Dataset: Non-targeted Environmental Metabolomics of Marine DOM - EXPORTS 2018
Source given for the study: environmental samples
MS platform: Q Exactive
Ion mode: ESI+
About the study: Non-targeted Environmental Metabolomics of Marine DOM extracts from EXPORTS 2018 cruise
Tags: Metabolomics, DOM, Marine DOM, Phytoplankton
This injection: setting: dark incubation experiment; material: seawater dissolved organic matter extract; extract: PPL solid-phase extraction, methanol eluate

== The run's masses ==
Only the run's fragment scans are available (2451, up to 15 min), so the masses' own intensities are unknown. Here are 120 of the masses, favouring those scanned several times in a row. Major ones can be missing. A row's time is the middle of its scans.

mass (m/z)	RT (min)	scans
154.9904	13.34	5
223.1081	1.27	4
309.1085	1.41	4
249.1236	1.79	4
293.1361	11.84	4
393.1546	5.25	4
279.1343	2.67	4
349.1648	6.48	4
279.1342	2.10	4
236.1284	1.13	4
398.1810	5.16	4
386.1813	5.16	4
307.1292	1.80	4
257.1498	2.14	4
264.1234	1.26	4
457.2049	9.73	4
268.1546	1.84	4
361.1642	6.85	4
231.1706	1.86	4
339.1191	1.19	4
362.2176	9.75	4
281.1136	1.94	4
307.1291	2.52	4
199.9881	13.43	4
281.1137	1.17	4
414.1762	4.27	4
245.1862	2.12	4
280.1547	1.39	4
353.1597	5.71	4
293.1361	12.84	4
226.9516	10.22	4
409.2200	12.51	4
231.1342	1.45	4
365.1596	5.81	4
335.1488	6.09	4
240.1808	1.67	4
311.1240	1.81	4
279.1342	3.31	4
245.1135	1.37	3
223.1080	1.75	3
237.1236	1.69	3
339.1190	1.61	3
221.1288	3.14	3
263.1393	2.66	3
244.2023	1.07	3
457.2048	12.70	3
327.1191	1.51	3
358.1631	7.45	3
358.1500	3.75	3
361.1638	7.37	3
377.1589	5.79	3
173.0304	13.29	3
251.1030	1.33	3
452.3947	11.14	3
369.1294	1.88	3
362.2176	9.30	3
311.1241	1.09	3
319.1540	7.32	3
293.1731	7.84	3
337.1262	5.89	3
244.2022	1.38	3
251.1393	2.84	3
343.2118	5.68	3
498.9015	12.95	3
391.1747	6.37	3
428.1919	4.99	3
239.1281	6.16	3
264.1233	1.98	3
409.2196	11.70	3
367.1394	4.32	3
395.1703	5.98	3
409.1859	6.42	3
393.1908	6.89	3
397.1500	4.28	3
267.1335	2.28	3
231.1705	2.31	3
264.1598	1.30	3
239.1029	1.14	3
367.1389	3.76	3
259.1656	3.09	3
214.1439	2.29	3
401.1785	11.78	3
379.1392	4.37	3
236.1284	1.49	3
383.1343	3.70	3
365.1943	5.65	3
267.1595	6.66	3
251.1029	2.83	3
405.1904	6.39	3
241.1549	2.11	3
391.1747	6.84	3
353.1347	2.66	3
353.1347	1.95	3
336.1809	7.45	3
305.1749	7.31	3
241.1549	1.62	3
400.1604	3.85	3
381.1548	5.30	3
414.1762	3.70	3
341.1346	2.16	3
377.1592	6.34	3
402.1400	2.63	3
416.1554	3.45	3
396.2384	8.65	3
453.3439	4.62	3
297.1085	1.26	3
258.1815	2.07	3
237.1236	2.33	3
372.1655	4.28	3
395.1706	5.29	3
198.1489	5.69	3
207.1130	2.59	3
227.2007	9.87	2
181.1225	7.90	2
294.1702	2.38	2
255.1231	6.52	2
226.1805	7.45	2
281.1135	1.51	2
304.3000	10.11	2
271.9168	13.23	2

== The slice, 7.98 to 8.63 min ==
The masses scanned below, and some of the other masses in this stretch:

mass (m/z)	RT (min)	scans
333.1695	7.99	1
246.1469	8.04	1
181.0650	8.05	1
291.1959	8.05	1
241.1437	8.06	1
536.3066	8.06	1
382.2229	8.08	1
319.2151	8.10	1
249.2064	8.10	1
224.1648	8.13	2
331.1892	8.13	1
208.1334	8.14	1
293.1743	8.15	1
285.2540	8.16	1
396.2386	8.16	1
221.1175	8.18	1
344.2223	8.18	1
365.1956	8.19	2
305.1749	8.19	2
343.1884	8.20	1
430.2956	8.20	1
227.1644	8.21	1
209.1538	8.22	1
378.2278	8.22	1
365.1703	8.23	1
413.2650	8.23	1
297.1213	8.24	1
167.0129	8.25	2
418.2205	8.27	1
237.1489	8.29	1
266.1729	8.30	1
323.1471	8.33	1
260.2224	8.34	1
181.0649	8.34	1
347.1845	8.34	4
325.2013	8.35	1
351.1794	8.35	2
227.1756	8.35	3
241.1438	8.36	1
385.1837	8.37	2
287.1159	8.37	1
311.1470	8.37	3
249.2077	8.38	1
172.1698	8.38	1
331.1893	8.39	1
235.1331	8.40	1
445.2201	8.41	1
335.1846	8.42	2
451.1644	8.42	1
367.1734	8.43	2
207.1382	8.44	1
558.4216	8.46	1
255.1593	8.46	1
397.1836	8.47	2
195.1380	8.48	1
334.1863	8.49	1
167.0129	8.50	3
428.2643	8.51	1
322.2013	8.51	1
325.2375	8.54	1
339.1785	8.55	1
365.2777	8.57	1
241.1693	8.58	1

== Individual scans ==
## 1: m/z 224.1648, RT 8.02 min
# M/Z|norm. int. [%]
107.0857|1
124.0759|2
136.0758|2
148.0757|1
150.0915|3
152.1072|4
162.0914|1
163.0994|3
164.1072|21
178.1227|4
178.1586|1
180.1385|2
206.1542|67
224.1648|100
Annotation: C13H22NO2+; most likely C13H21NO2 as [M+H]+. No structure assigned.
Peaks:
- m/z 224.1648 precursor
- m/z 206.1542 C13H20NO+ (H2O lost)
- m/z 178.1227 C11H16NO+ (C2H6O lost)
- m/z 164.1072 C10H14NO+ (C3H8O lost)
- m/z 152.1072 C9H14NO+ (C4H8O lost)
- m/z 150.0915 C9H12NO+ (C4H10O lost)

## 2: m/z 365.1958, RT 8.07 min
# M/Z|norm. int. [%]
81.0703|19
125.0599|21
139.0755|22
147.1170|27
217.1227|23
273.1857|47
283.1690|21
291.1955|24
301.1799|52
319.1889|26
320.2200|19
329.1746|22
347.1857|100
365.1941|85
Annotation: Ion formula C20H29O6+; adduct and structure open.
Peaks:
- m/z 365.1941 precursor
- m/z 347.1857 C20H27O5+ (H2O lost)
- m/z 329.1746 C20H25O4+ (2 H2O lost)
- m/z 301.1799 C19H25O3+ (CH2O2 + H2O lost)
- m/z 291.1955 C18H27O3+ (C2H2O3 lost)
- m/z 283.1690 C19H23O2+
- m/z 273.1857 C18H25O2+ (C2H4O4 lost)
- m/z 217.1227 C14H17O2+ (C6H12O4 lost)
- m/z 147.1170 C11H15+
- m/z 139.0755 C8H11O2+
- m/z 125.0599 C7H9O2+
- m/z 81.0703 C6H9+

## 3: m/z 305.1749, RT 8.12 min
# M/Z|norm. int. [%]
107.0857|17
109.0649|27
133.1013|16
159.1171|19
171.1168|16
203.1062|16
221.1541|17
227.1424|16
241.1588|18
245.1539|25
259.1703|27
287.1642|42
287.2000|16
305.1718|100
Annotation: Ion formula C18H25O4+; adduct and structure open.
Peaks:
- m/z 305.1718 precursor
- m/z 287.1642 C18H23O3+ (H2O lost)
- m/z 259.1703 C17H23O2+ (CH2O2 lost)
- m/z 245.1539 C16H21O2+ (C2H4O2 lost)
- m/z 241.1588 C17H21O+ (CH2O2 + H2O lost)
- m/z 227.1424 C16H19O+ (C2H6O3 lost)
- m/z 221.1541 C14H21O2+ (C4H4O2 lost)
- m/z 203.1062 C13H15O2+ (C5H10O2 lost)
- m/z 171.1168 C13H15+ (C5H10O4 lost)
- m/z 159.1171 C12H15+ (C6H10O4 lost)
- m/z 133.1013 C10H13+ (C8H12O4 lost)
- m/z 109.0649 C7H9O+ (C11H16O3 lost)
- m/z 107.0857 C8H11+ (C10H14O4 lost)

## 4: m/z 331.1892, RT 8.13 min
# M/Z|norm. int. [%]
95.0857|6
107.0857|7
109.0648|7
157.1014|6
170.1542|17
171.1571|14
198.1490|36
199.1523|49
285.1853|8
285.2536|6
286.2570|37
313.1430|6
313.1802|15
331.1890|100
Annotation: Tentative composition C20H27O4+. This scan alone may not settle the call.

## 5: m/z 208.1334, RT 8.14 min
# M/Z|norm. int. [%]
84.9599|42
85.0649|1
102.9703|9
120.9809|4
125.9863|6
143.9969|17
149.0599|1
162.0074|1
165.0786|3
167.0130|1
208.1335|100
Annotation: Tentative composition C12H18NO2+.

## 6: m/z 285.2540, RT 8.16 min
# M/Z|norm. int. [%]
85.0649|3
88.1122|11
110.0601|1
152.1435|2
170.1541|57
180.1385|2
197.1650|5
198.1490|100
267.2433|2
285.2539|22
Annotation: [M+H]+ of C16H32N2O2; best candidate, uncertain: N,N'-dipentylhexanediamide, CCCCCNC(=O)CCCCC(=O)NCCCCC.
Peaks:
- m/z 285.2539 precursor
- m/z 198.1490 C11H20NO2+ (C5H13N lost)
- m/z 197.1650 C11H21N2O+ (C5H12O lost)
- m/z 170.1541 C10H20NO+ (C6H13NO lost)
- m/z 88.1122 C5H14N+ (C11H19NO2 lost)
Chance of each structure for C16H32N2O2 [M+H]+:
- N,N'-dipentylhexanediamide, CCCCCNC(=O)CCCCC(=O)NCCCCC: 59%
- N,N'-bis(3-methylbutyl)hexanediamide, CC(C)CCNC(=O)CCCCC(=O)NCCC(C)C: 6%
- none of these: 35%

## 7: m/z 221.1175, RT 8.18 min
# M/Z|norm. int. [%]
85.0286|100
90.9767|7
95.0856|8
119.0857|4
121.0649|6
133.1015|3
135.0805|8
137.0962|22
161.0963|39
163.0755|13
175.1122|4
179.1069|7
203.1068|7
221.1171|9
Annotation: Ion formula C13H17O3+; adduct and structure open.
Peaks:
- m/z 221.1171 precursor
- m/z 203.1068 C13H15O2+ (H2O lost)
- m/z 179.1069 C11H15O2+ (C2H2O lost)
- m/z 163.0755 C10H11O2+ (C3H6O lost)
- m/z 161.0963 C11H13O+ (C2H4O2 lost)
- m/z 137.0962 C9H13O+ (C4H4O2 lost)
- m/z 135.0805 C9H11O+ (C4H6O2 lost)
- m/z 121.0649 C8H9O+ (C5H8O2 lost)
- m/z 95.0856 C7H11+ (C6H6O3 lost)
- m/z 85.0286 C4H5O2+ (C9H12O lost)

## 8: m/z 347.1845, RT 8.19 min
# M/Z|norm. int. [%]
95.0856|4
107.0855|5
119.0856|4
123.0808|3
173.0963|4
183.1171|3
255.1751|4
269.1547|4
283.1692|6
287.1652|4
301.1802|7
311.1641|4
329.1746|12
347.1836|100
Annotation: Ion formula C20H27O5+; adduct and structure open.
Peaks:
- m/z 347.1836 precursor
- m/z 329.1746 C20H25O4+ (H2O lost)
- m/z 311.1641 C20H23O3+ (2 H2O lost)
- m/z 301.1802 C19H25O3+ (CH2O2 lost)
- m/z 287.1652 C18H23O3+ (C2H4O2 lost)
- m/z 283.1692 C19H23O2+ (CH2O2 + H2O lost)
- m/z 269.1547 C18H21O2+ (C2H6O3 lost)
- m/z 255.1751 C18H23O+ (C2H4O4 lost)
- m/z 183.1171 C14H15+ (C6H12O5 lost)
- m/z 173.0963 C12H13O+ (C8H14O4 lost)
- m/z 119.0856 C9H11+
- m/z 107.0855 C8H11+
- m/z 95.0856 C7H11+

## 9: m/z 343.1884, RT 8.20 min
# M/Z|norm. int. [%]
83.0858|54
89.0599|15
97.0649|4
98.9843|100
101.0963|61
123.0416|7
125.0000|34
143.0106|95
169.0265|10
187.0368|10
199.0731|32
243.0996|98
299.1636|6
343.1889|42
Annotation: [M+H]+ of C14H31O7P; best candidate, uncertain: bis(2-butoxyethyl) 2-hydroxyethyl phosphate, CCCCOCCOP(=O)(OCCO)OCCOCCCC.
Peaks:
- m/z 343.1889 precursor
- m/z 243.0996 C8H20O6P+ (C6H12O lost)
- m/z 199.0731 C6H16O5P+ (C8H16O2 lost)
- m/z 187.0368 C4H12O6P+ (C10H20O lost)
- m/z 169.0265 C4H10O5P+ (C10H22O2 lost)
- m/z 143.0106 C2H8O5P+
- m/z 125.0000 C2H6O4P+
- m/z 101.0963 C6H13O+
- m/z 98.9843 H4O4P+
- m/z 89.0599 C4H9O2+
- m/z 83.0858 C6H11+
Chance of each structure for C14H31O7P [M+H]+:
- bis(2-butoxyethyl) 2-hydroxyethyl phosphate, CCCCOCCOP(=O)(OCCO)OCCOCCCC: 63%
- CCCCOCCOCCOP(=O)(O)OCCOCCCC (in silico): 5%
- none of these: 32%

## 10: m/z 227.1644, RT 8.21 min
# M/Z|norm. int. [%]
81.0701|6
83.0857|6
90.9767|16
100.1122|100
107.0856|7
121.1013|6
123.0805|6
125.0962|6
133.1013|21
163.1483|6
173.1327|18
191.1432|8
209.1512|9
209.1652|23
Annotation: C13H23O3+; most likely C13H22O3 as [M+H]+. No structure assigned. Some main peaks are unassigned, so the spectrum may be mixed.

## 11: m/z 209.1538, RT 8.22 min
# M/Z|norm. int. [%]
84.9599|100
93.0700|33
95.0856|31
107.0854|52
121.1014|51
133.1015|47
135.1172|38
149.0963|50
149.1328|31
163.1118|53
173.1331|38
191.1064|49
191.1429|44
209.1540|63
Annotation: Comes out with scan 10, and together they fit one molecule, C13H22O3, as [M+H]+ there and [M+H-H2O]+ here. So this ion is probably C13H21O2+.
Peaks:
- m/z 209.1540 precursor
- m/z 191.1429 C13H19O+ (H2O lost)
- m/z 173.1331 C13H17+ (2 H2O lost)
- m/z 163.1118 C11H15O+ (C2H6O lost)
- m/z 149.1328 C11H17+ (C2H4O2 lost)
- m/z 149.0963 C10H13O+ (C3H8O lost)
- m/z 135.1172 C10H15+ (C3H6O2 lost)
- m/z 133.1015 C10H13+ (C3H8O2 lost)
- m/z 121.1014 C9H13+ (C4H8O2 lost)
- m/z 107.0854 C8H11+ (C5H10O2 lost)
- m/z 95.0856 C7H11+ (C6H10O2 lost)
- m/z 93.0700 C7H9+ (C6H12O2 lost)

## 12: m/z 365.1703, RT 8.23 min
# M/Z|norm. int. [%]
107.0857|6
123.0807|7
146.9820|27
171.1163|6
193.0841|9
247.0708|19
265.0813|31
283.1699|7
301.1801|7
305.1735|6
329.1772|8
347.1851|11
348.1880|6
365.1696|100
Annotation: Comes out with scan 9, and together they fit one molecule, C14H31O7P, as [M+H]+ there and [M+Na]+ here. Tentatively bis(2-butoxyethyl) 2-hydroxyethyl phosphate, CCCCOCCOP(=O)(OCCO)OCCOCCCC or a related isomer (C14H31O7P, [M+Na]+).
Peaks:
- m/z 365.1696 precursor
- m/z 265.0813 C8H19NaO6P+ (C6H12O lost)
- m/z 247.0708 C8H17NaO5P+ (C6H14O2 lost)
- m/z 171.1163 C13H15+
- m/z 146.9820 C2H5NaO4P+
- m/z 107.0857 C8H11+
Chance of each structure for C14H31O7P [M+Na]+:
- bis(2-butoxyethyl) 2-hydroxyethyl phosphate, CCCCOCCOP(=O)(OCCO)OCCOCCCC: 33%
- none of these: 67%

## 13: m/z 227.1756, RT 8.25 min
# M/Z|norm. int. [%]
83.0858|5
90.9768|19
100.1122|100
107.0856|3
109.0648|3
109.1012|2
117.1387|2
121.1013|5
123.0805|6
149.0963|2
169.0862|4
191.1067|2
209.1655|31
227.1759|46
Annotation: Ion formula C12H23N2O2+; adduct and structure open.
Peaks:
- m/z 227.1759 precursor
- m/z 209.1655 C12H21N2O+ (H2O lost)
- m/z 121.1013 C9H13+ (C3H10N2O2 lost)
- m/z 100.1122 C6H14N+ (C6H9NO2 lost)
- m/z 83.0858 C6H11+ (C6H12N2O2 lost)

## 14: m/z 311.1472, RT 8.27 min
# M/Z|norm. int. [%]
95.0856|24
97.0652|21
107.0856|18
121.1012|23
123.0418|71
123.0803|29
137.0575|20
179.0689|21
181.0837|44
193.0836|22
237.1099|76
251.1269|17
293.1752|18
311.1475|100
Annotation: Tentative composition C14H24NaO6+.
Peaks:
- m/z 311.1475 precursor
- m/z 237.1099 C11H18NaO4+ (C3H6O2 lost)
- m/z 193.0836 C9H14NaO3+ (C5H10O3 lost)
- m/z 181.0837 C8H14NaO3+ (C6H10O3 lost)
- m/z 179.0689 C8H12NaO3+ (C6H12O3 lost)
- m/z 137.0575 C6H10NaO2+ (C8H14O4 lost)
- m/z 123.0418 C5H8NaO2+ (C9H16O4 lost)
- m/z 121.1012 C9H13+ (C5H11NaO6 lost)
- m/z 107.0856 C8H11+
- m/z 97.0652 C6H9O+
- m/z 95.0856 C7H11+

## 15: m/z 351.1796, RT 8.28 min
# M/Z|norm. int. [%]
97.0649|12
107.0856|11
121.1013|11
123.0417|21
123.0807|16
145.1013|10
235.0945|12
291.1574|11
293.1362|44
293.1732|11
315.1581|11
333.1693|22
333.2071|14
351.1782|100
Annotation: C17H28NaO6+; most likely C17H28O6 as [M+Na]+. No structure assigned. This scan alone may not settle the call.
Peaks:
- m/z 351.1782 precursor
- m/z 293.1732 C15H26NaO4+ (C2H2O2 lost)
- m/z 293.1362 C14H22NaO5+ (C3H6O lost)
- m/z 291.1574 C15H24NaO4+ (C2H4O2 lost)
- m/z 235.0945 C11H16NaO4+ (C6H12O2 lost)
- m/z 145.1013 C11H13+
- m/z 123.0417 C5H8NaO2+
- m/z 121.1013 C9H13+
- m/z 107.0856 C8H11+
- m/z 97.0649 C6H9O+

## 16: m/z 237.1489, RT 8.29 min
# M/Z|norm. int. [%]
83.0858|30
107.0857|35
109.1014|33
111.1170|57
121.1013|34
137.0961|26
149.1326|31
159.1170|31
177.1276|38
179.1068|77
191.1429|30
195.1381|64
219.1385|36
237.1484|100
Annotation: C14H21O3+; most likely C14H20O3 as [M+H]+. No structure assigned.
Peaks:
- m/z 237.1484 precursor
- m/z 219.1385 C14H19O2+ (H2O lost)
- m/z 195.1381 C12H19O2+ (C2H2O lost)
- m/z 191.1429 C13H19O+ (CH2O2 lost)
- m/z 179.1068 C11H15O2+ (C3H6O lost)
- m/z 177.1276 C12H17O+ (C2H4O2 lost)
- m/z 159.1170 C12H15+ (C2H6O3 lost)
- m/z 149.1326 C11H17+ (C3H4O3 lost)
- m/z 137.0961 C9H13O+ (C5H8O2 lost)
- m/z 121.1013 C9H13+ (C5H8O3 lost)
- m/z 111.1170 C8H15+ (C6H6O3 lost)
- m/z 109.1014 C8H13+ (C6H8O3 lost)
- m/z 107.0857 C8H11+ (C6H10O3 lost)
- m/z 83.0858 C6H11+ (C8H10O3 lost)

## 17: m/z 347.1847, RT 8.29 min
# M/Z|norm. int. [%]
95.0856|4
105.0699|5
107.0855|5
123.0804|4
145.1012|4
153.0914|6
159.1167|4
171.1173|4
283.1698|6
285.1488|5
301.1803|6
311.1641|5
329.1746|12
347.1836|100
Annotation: Ion formula C20H27O5+; adduct and structure open.
Peaks:
- m/z 347.1836 precursor
- m/z 329.1746 C20H25O4+ (H2O lost)
- m/z 311.1641 C20H23O3+ (2 H2O lost)
- m/z 301.1803 C19H25O3+ (CH2O2 lost)
- m/z 285.1488 C18H21O3+ (C2H6O2 lost)
- m/z 283.1698 C19H23O2+ (CH2O2 + H2O lost)
- m/z 171.1173 C13H15+ (C7H12O5 lost)
- m/z 159.1167 C12H15+ (C8H12O5 lost)
- m/z 153.0914 C9H13O2+ (C11H14O3 lost)
- m/z 145.1012 C11H13+
- m/z 107.0855 C8H11+
- m/z 105.0699 C8H9+
- m/z 95.0856 C7H11+

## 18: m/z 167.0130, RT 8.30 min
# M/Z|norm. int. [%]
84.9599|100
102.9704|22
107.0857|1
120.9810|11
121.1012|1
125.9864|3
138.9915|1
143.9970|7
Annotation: Reads as inorganic or metal-containing ion.

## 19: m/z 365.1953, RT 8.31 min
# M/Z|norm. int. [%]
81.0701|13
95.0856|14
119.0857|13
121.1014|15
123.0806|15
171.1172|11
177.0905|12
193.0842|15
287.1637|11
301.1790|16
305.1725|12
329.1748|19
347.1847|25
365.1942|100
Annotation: Ion formula C20H29O6+; adduct and structure open.
Peaks:
- m/z 365.1942 precursor
- m/z 347.1847 C20H27O5+ (H2O lost)
- m/z 329.1748 C20H25O4+ (2 H2O lost)
- m/z 301.1790 C19H25O3+ (CH2O2 + H2O lost)
- m/z 287.1637 C18H23O3+ (C2H6O3 lost)
- m/z 177.0905 C11H13O2+ (C9H16O4 lost)
- m/z 171.1172 C13H15+ (C7H14O6 lost)
- m/z 121.1014 C9H13+
- m/z 119.0857 C9H11+
- m/z 95.0856 C7H11+
- m/z 81.0701 C6H9+

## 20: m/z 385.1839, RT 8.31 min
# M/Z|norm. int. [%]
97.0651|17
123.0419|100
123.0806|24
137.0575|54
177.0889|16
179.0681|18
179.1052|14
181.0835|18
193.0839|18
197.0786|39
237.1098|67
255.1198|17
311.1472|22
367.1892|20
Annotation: Tentative composition C17H30NaO8+.
Peaks:
- m/z 311.1472 C14H24NaO6+ (C3H6O2 lost)
- m/z 255.1198 C11H20NaO5+ (C6H10O3 lost)
- m/z 237.1098 C11H18NaO4+ (C6H12O4 lost)
- m/z 197.0786 C8H14NaO4+ (C9H16O4 lost)
- m/z 193.0839 C9H14NaO3+ (C8H16O5 lost)
- m/z 181.0835 C8H14NaO3+
- m/z 179.1052 C9H16NaO2+
- m/z 179.0681 C8H12NaO3+
- m/z 177.0889 C9H14NaO2+
- m/z 137.0575 C6H10NaO2+
- m/z 123.0419 C5H8NaO2+
- m/z 97.0651 C6H9O+

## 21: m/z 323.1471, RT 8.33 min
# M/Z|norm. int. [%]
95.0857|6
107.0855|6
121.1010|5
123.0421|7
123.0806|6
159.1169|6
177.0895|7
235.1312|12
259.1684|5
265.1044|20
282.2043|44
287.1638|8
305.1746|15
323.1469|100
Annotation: C15H24NaO6+; most likely C15H24O6 as [M+Na]+. No structure assigned.
Peaks:
- m/z 323.1469 precursor
- m/z 265.1044 C12H18NaO5+ (C3H6O lost)
- m/z 235.1312 C12H20NaO3+ (C3H4O3 lost)
- m/z 177.0895 C9H14NaO2+ (C6H10O4 lost)
- m/z 159.1169 C12H15+
- m/z 123.0421 C5H8NaO2+
- m/z 121.1010 C9H13+
- m/z 107.0855 C8H11+
- m/z 95.0857 C7H11+

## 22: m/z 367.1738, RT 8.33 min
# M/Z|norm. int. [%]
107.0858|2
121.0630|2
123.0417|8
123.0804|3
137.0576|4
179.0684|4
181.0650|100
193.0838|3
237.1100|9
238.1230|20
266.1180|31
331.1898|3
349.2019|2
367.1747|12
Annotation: C17H28NaO7+; most likely C17H28O7 as [M+Na]+. No structure assigned. This scan alone may not settle the call.
Peaks:
- m/z 367.1747 precursor
- m/z 237.1100 C11H18NaO4+ (C6H10O3 lost)
- m/z 181.0650 C13H9O+
- m/z 137.0576 C6H10NaO2+
- m/z 123.0417 C5H8NaO2+

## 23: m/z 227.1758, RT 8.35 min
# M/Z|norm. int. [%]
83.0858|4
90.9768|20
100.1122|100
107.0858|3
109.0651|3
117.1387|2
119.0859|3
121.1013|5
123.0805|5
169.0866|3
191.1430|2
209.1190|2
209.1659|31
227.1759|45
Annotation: C12H23N2O2+; most likely C12H22N2O2 as [M+H]+. No structure assigned.
Peaks:
- m/z 227.1759 precursor
- m/z 209.1659 C12H21N2O+ (H2O lost)
- m/z 121.1013 C9H13+ (C3H10N2O2 lost)
- m/z 100.1122 C6H14N+ (C6H9NO2 lost)
- m/z 83.0858 C6H11+ (C6H12N2O2 lost)
Chance of each structure for C12H22N2O2 [M+H]+:
- 1,8-diazacyclotetradecane-2,7-dione, O=C1CCCCC(=O)NCCCCCCN1: 48%
- none of these: 52%

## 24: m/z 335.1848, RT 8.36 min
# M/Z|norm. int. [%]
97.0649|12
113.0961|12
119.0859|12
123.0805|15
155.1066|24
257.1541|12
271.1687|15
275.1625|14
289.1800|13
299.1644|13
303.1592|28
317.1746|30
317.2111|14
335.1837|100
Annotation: Ion formula C19H27O5+; adduct and structure open.
Peaks:
- m/z 335.1837 precursor
- m/z 317.1746 C19H25O4+ (H2O lost)
- m/z 303.1592 C18H23O4+ (CH4O lost)
- m/z 299.1644 C19H23O3+ (2 H2O lost)
- m/z 289.1800 C18H25O3+ (CH2O2 lost)
- m/z 271.1687 C18H23O2+ (CH2O2 + H2O lost)
- m/z 257.1541 C17H21O2+ (C2H6O3 lost)
- m/z 155.1066 C9H15O2+ (C10H12O3 lost)
- m/z 119.0859 C9H11+
- m/z 113.0961 C7H13O+
- m/z 97.0649 C6H9O+

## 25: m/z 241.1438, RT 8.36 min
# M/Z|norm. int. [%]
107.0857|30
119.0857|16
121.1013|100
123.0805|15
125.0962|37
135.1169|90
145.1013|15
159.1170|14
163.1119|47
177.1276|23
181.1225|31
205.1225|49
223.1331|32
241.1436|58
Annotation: C13H21O4+; most likely C13H20O4 as [M+H]+. No structure assigned.
Peaks:
- m/z 241.1436 precursor
- m/z 223.1331 C13H19O3+ (H2O lost)
- m/z 205.1225 C13H17O2+ (2 H2O lost)
- m/z 181.1225 C11H17O2+ (C2H4O2 lost)
- m/z 177.1276 C12H17O+ (CH2O2 + H2O lost)
- m/z 163.1119 C11H15O+ (C2H6O3 lost)
- m/z 159.1170 C12H15+
- m/z 145.1013 C11H13+
- m/z 135.1169 C10H15+ (C3H6O4 lost)
- m/z 125.0962 C8H13O+ (C5H8O3 lost)
- m/z 121.1013 C9H13+ (C4H8O4 lost)
- m/z 119.0857 C9H11+ (C4H10O4 lost)
- m/z 107.0857 C8H11+ (C5H10O4 lost)

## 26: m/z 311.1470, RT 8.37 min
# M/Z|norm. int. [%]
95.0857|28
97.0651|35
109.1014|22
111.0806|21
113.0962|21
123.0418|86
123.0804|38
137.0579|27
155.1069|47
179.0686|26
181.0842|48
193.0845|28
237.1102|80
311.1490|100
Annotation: Low-mass fragments fit 155.1069 C9H15O2+, 113.0962 C7H13O+, 111.0806 C7H11O+, 109.1014 C8H13+, 97.0651 C6H9O+, 95.0857 C7H11+. Tentative formulas, best first: C14H24NaO6+, score 0.08.

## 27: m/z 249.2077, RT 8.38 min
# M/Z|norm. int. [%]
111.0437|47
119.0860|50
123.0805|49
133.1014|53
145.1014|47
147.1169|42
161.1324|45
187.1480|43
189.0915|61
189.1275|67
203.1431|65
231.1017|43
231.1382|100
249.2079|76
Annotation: Not annotated.

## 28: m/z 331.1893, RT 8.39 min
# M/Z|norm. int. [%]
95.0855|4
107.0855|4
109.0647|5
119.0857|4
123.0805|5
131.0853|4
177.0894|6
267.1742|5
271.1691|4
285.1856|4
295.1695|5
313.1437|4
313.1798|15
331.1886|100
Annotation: Precursor loses H2O to 313.1798, C2H4O2 to 271.1691, CH2O2 + H2O to 267.1742. Low-mass fragments fit 131.0853 C10H11+, 119.0857 C9H11+, 109.0647 C7H9O+, 107.0855 C8H11+, 95.0855 C7H11+.

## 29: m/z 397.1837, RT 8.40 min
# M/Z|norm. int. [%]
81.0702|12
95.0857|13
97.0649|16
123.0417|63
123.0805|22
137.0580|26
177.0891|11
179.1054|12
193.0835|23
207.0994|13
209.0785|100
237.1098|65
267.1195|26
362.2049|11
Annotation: C18H30NaO8+; most likely C18H30O8 as [M+Na]+. No structure assigned.
Peaks:
- m/z 267.1195 C12H20NaO5+ (C6H10O3 lost)
- m/z 237.1098 C11H18NaO4+ (C7H12O4 lost)
- m/z 209.0785 C9H14NaO4+ (C9H16O4 lost)
- m/z 207.0994 C10H16NaO3+ (C8H14O5 lost)
- m/z 193.0835 C9H14NaO3+
- m/z 179.1054 C9H16NaO2+
- m/z 177.0891 C9H14NaO2+
- m/z 137.0580 C6H10NaO2+
- m/z 123.0417 C5H8NaO2+
- m/z 97.0649 C6H9O+
- m/z 95.0857 C7H11+
- m/z 81.0702 C6H9+

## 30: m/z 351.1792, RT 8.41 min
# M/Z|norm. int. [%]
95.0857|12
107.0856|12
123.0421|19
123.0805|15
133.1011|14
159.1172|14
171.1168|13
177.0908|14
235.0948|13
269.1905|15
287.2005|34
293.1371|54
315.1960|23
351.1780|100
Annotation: Precursor loses C6H12O6 to 171.1168. Low-mass fragments fit 171.1168 C13H15+, 159.1172 C12H15+, 133.1011 C10H13+, 107.0856 C8H11+, 95.0857 C7H11+.

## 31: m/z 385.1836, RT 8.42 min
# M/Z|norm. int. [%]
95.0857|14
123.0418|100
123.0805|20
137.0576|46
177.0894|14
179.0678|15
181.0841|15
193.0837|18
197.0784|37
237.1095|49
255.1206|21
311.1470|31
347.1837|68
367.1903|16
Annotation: Tentative composition C17H30NaO8+.
Peaks:
- m/z 311.1470 C14H24NaO6+ (C3H6O2 lost)
- m/z 255.1206 C11H20NaO5+ (C6H10O3 lost)
- m/z 237.1095 C11H18NaO4+ (C6H12O4 lost)
- m/z 197.0784 C8H14NaO4+ (C9H16O4 lost)
- m/z 193.0837 C9H14NaO3+ (C8H16O5 lost)
- m/z 181.0841 C8H14NaO3+
- m/z 179.0678 C8H12NaO3+
- m/z 177.0894 C9H14NaO2+
- m/z 137.0576 C6H10NaO2+
- m/z 123.0418 C5H8NaO2+
- m/z 95.0857 C7H11+

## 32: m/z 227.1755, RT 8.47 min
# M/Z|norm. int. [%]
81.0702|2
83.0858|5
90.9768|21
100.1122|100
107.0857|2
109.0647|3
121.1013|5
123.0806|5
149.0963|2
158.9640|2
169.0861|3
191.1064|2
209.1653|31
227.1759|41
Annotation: Ion formula C12H23N2O2+; adduct and structure open.
Peaks:
- m/z 227.1759 precursor
- m/z 209.1653 C12H21N2O+ (H2O lost)
- m/z 121.1013 C9H13+ (C3H10N2O2 lost)
- m/z 100.1122 C6H14N+ (C6H9NO2 lost)
- m/z 83.0858 C6H11+ (C6H12N2O2 lost)

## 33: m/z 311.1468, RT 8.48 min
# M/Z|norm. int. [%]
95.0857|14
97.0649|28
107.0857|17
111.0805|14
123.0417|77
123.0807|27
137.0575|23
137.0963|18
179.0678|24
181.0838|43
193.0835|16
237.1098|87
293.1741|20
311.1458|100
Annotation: C14H24NaO6+; most likely C14H24O6 as [M+Na]+. No structure assigned.
Peaks:
- m/z 311.1458 precursor
- m/z 237.1098 C11H18NaO4+ (C3H6O2 lost)
- m/z 193.0835 C9H14NaO3+ (C5H10O3 lost)
- m/z 181.0838 C8H14NaO3+ (C6H10O3 lost)
- m/z 179.0678 C8H12NaO3+ (C6H12O3 lost)
- m/z 137.0963 C9H13O+ (C5H11NaO5 lost)
- m/z 137.0575 C6H10NaO2+ (C8H14O4 lost)
- m/z 123.0417 C5H8NaO2+ (C9H16O4 lost)
- m/z 111.0805 C7H11O+
- m/z 107.0857 C8H11+
- m/z 97.0649 C6H9O+
- m/z 95.0857 C7H11+

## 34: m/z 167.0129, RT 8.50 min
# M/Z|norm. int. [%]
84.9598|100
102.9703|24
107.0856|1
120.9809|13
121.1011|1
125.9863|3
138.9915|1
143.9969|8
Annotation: Reads as inorganic or metal-containing ion.

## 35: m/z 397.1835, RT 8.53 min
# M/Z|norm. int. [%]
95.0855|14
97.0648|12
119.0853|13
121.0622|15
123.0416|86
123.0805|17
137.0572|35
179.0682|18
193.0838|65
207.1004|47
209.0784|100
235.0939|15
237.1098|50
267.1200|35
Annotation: C18H30NaO8+; most likely C18H30O8 as [M+Na]+. No structure assigned.
Peaks:
- m/z 267.1200 C12H20NaO5+ (C6H10O3 lost)
- m/z 237.1098 C11H18NaO4+ (C7H12O4 lost)
- m/z 235.0939 C11H16NaO4+ (C7H14O4 lost)
- m/z 209.0784 C9H14NaO4+ (C9H16O4 lost)
- m/z 193.0838 C9H14NaO3+
- m/z 179.0682 C8H12NaO3+
- m/z 137.0572 C6H10NaO2+
- m/z 123.0416 C5H8NaO2+
- m/z 121.0622 C6H10NaO+
- m/z 119.0853 C9H11+
- m/z 97.0648 C6H9O+
- m/z 95.0855 C7H11+

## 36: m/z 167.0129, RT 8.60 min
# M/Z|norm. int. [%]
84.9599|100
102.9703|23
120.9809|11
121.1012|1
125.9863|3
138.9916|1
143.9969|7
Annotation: Reads as inorganic or metal-containing ion.

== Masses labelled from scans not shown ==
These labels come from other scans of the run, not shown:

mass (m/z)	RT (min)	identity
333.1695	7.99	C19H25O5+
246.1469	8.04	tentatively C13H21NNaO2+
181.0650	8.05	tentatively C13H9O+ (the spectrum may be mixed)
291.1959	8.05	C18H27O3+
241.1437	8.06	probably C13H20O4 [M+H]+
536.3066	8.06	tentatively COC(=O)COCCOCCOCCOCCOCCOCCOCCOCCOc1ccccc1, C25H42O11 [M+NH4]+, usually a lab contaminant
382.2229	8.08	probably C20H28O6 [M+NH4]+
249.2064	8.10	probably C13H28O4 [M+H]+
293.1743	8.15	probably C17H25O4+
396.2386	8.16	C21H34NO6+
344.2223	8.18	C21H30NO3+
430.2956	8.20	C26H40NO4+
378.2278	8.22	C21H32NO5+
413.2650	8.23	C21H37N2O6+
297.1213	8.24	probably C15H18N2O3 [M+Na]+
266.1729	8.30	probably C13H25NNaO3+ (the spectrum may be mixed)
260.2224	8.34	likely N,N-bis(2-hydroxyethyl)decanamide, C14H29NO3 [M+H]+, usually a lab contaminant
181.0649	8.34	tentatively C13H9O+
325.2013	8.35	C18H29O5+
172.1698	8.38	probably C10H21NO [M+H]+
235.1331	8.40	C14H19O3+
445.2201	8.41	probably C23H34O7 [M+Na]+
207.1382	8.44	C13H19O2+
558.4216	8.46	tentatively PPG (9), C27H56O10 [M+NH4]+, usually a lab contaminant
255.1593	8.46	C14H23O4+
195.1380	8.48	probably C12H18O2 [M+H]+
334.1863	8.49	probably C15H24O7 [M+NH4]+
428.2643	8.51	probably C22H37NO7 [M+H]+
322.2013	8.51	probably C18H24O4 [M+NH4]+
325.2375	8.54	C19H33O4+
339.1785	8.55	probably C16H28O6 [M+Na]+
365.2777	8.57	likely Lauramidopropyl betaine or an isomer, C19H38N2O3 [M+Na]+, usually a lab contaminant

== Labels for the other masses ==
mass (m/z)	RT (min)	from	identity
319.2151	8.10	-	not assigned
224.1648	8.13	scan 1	probably C13H21NO2 [M+H]+
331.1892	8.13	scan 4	tentatively C20H27O4+
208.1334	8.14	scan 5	tentatively C12H18NO2+
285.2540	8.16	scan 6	tentatively N,N'-dipentylhexanediamide, C16H32N2O2 [M+H]+, usually a lab contaminant
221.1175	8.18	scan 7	C13H17O3+
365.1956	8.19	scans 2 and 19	C20H29O6+
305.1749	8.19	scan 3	C18H25O4+
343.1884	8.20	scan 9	tentatively bis(2-butoxyethyl) 2-hydroxyethyl phosphate, C14H31O7P [M+H]+, usually a lab contaminant
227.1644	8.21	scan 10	probably C13H22O3 [M+H]+ (the spectrum may be mixed)
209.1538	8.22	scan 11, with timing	probably [M+H-H2O]+ of the molecule that gives 227.1644 (C13H22O3)
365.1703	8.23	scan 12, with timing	probably [M+Na]+ of the molecule that gives 343.1884 (tentatively bis(2-butoxyethyl) 2-hydroxyethyl phosphate), usually a lab contaminant
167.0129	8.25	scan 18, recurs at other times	probably an inorganic or metal-containing ion (perhaps background, or a peak's tail)
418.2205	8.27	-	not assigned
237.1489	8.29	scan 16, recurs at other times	probably C14H20O3 [M+H]+ (perhaps background, or a peak's tail)
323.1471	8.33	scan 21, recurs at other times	probably C15H24O6 [M+Na]+ (perhaps background, or a peak's tail)
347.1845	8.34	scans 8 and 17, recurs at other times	C20H27O5+ (perhaps background, or a peak's tail)
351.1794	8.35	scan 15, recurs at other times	probably C17H28O6 [M+Na]+ (perhaps background, or a peak's tail)
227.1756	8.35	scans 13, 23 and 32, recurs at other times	probably C12H22N2O2 [M+H]+ (perhaps background, or a peak's tail)
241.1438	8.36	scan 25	probably C13H20O4 [M+H]+
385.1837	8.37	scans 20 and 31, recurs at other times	tentatively C17H30NaO8+ (perhaps background, or a peak's tail)
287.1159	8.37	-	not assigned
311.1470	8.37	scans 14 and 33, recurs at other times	probably C14H24O6 [M+Na]+ (perhaps background, or a peak's tail)
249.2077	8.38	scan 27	not assigned
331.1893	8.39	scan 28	not assigned
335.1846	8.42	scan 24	C19H27O5+
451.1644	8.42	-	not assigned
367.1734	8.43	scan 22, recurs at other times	probably C17H28O7 [M+Na]+ (perhaps background, or a peak's tail)
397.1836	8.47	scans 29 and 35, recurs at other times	probably C18H30O8 [M+Na]+ (perhaps background, or a peak's tail)
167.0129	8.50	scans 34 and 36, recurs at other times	probably an inorganic or metal-containing ion (perhaps background, or a peak's tail)
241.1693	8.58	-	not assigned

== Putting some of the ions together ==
- At 8.20 min, 2 masses probably come from one molecule, tentatively bis(2-butoxyethyl) 2-hydroxyethyl phosphate (C14H31O7P), usually a lab contaminant: 343.1884 [M+H]+ and 365.1703 [M+Na]+.
- At 8.21 min, 2 masses probably come from one molecule, C13H22O3: 227.1644 [M+H]+ and 209.1538 [M+H-H2O]+.